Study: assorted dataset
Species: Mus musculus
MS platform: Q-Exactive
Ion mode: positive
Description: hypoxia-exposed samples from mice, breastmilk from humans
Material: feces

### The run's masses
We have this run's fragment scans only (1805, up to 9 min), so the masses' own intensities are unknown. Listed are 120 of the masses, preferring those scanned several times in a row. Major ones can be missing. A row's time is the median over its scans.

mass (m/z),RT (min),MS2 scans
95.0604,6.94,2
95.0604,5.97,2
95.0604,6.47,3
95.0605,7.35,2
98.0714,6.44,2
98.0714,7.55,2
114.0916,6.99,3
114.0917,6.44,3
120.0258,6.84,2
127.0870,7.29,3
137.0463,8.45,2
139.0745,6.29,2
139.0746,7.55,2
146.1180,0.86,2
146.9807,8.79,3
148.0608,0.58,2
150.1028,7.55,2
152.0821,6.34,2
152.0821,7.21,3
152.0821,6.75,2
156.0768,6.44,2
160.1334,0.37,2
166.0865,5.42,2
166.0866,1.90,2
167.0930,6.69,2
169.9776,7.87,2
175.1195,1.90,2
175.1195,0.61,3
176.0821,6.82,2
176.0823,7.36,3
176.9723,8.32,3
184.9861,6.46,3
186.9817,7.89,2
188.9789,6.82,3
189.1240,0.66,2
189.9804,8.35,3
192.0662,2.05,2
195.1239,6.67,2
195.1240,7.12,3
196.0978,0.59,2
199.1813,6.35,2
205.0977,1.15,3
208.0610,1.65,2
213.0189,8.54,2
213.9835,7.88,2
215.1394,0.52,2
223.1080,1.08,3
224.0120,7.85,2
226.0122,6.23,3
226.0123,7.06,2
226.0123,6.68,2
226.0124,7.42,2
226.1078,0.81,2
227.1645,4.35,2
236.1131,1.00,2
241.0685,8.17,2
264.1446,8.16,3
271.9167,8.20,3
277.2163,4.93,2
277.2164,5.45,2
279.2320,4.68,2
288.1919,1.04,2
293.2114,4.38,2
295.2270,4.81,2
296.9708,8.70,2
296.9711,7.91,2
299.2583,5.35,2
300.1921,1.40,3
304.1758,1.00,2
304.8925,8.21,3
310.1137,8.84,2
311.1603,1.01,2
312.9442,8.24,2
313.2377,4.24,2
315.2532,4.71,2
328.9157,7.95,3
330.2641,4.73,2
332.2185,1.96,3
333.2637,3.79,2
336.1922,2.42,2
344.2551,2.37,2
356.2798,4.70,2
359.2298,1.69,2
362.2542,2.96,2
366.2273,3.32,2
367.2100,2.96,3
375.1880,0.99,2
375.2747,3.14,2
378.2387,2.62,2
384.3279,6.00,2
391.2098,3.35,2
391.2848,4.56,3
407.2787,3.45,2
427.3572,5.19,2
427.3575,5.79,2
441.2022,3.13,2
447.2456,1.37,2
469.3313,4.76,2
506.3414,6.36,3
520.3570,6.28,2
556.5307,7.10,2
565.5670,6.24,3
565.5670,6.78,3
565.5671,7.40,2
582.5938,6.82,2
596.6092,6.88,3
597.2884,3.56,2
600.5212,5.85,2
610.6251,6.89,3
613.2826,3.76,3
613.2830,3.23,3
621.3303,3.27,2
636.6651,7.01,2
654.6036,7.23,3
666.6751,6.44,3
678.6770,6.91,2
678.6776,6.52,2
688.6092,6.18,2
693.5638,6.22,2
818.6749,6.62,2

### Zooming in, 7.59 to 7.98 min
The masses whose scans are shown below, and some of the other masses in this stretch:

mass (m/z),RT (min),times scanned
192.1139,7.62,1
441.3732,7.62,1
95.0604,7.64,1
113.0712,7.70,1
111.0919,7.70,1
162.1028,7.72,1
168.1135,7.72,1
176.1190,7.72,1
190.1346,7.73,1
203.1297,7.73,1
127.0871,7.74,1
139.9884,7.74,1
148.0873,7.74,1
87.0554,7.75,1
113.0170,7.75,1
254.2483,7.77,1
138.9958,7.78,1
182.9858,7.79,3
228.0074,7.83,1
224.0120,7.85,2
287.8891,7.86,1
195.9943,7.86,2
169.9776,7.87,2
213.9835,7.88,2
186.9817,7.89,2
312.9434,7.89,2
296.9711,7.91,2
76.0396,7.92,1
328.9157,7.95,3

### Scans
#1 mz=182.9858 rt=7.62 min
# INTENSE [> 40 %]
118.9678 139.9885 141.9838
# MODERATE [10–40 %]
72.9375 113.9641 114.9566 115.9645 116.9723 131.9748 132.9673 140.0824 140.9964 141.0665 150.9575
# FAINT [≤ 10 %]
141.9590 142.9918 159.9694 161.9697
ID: Reads as inorganic or metal-containing ion. Estimated probability 0.80.

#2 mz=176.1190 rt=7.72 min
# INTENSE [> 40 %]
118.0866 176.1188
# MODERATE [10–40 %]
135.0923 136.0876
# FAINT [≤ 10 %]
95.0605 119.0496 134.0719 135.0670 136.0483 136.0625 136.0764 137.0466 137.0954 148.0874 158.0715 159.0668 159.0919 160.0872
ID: The ion is C10H14N3+. A better scan would help confirm this.

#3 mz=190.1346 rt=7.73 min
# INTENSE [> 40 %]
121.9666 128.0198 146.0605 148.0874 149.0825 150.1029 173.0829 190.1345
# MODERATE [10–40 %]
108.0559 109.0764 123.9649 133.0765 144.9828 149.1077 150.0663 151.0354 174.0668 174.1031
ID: Best ion formula, uncertain: C11H16N3+. This spectrum alone may not be enough to confirm it.

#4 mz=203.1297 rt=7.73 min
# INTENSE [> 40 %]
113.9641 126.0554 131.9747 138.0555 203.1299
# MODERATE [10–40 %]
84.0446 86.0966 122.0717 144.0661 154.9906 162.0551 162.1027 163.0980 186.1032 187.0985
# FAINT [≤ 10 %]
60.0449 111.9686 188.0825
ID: Best ion formula, uncertain: C11H15N4+. Another ion of the same compound would help confirm this. Much of the strong signal is not assigned to this ion.

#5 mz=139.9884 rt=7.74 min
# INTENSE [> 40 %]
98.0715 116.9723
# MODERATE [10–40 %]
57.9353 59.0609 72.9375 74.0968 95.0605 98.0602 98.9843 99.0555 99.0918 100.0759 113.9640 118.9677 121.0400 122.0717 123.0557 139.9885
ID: Reads as inorganic or metal-containing ion. A better scan would help confirm this. Estimated probability 0.78.

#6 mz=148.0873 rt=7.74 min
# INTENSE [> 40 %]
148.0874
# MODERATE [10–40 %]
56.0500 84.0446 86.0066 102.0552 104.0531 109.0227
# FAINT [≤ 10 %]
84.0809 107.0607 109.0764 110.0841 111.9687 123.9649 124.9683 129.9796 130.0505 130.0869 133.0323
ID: Best ion formula, uncertain: C8H10N3+. This spectrum alone may not be enough to confirm it.

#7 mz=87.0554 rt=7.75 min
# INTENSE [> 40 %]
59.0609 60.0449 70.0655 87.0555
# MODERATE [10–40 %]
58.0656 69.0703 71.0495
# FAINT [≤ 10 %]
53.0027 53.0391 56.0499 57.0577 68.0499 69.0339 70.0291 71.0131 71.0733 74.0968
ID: Ion C3H7N2O+, likely [M+H]+ of C3H6N2O; structure open. Estimated probability 0.94. Likely class: Carboxylic acids and derivatives.
Candidates for C3H6N2O [M+H]+, with the chance of each: N-methanimidoyl-N-methylformamide, CN(C=N)C=O 32%; 3-aminoazetidin-2-one, NC1CNC1=O 7%; N-(methyliminomethyl)formamide, CN=CNC=O 5%; other 56%
Assigned peaks: m/z 87.0555 precursor; m/z 60.0449 C2H6NO+; m/z 59.0609 C2H7N2+

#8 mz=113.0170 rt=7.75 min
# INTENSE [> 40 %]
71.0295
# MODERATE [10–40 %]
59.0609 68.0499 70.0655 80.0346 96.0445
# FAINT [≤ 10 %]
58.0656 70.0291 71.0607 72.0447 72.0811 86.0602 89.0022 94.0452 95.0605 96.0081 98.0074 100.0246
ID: No formula scored well. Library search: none.

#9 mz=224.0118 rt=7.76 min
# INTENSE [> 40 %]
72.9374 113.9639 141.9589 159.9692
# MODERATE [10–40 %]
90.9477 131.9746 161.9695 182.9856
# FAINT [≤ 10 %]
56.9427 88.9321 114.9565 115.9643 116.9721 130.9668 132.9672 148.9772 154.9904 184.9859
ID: Reads as inorganic or metal-containing ion. Estimated probability 0.80.

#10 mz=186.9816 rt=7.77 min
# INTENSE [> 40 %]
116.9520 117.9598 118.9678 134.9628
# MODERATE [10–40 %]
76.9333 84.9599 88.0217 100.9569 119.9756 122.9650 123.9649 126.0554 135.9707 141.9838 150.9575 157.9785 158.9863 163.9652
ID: Reads as inorganic or metal-containing ion. Estimated probability 0.80.

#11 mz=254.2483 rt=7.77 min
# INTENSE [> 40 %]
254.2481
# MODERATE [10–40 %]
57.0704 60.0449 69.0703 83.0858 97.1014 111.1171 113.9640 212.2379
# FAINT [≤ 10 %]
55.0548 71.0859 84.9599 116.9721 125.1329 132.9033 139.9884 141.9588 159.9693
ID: Ion C16H32NO+, likely [M+H]+ of C16H31NO; structure open. Estimated probability 0.78.
Assigned peaks: m/z 254.2481 precursor; m/z 212.2379 C14H30N+; m/z 125.1329 C9H17+; m/z 111.1171 C8H15+; m/z 97.1014 C7H13+; m/z 83.0858 C6H11+; m/z 71.0859 C5H11+; m/z 69.0703 C5H9+; m/z 60.0449 C2H6NO+; m/z 57.0704 C4H9+; m/z 55.0548 C4H7+

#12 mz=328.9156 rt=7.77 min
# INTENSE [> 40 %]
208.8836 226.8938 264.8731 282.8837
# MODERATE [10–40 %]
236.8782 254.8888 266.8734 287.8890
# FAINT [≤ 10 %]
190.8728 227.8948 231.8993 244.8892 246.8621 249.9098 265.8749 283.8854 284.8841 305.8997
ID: Reads as inorganic or metal-containing ion. Estimated probability 0.80.

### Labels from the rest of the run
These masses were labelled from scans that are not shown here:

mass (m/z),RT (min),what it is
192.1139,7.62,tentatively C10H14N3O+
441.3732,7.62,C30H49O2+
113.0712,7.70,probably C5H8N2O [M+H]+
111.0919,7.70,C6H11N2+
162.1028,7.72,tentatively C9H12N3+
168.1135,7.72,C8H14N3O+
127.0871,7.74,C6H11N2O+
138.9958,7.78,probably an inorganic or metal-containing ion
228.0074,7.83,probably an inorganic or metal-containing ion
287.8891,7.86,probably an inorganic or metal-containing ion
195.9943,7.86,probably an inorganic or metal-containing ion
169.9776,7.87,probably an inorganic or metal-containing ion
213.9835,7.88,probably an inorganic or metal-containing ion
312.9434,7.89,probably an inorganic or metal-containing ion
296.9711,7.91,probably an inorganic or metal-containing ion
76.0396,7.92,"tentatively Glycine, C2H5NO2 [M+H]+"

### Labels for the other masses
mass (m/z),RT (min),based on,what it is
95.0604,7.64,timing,probably [M+H-H2O]+ of the molecule that gives 113.0712 (C5H8N2O)
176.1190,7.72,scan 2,probably C10H14N3+
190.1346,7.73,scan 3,tentatively C11H16N3+
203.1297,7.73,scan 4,tentatively C11H15N4+ (the spectrum may be mixed)
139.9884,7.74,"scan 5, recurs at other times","probably an inorganic or metal-containing ion (perhaps background, or a peak's tail)"
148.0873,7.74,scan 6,tentatively C8H10N3+
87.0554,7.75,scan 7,probably C3H6N2O [M+H]+
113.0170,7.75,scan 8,unknown
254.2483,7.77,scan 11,probably C16H31NO [M+H]+
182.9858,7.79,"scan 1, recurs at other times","probably an inorganic or metal-containing ion (perhaps background, or a peak's tail)"
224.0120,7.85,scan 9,probably an inorganic or metal-containing ion
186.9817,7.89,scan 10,probably an inorganic or metal-containing ion
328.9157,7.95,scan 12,probably an inorganic or metal-containing ion

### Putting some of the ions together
- At 7.70 min, 2 masses probably come from one molecule, C5H8N2O: 113.0712 [M+H]+ and 95.0604 [M+H-H2O]+.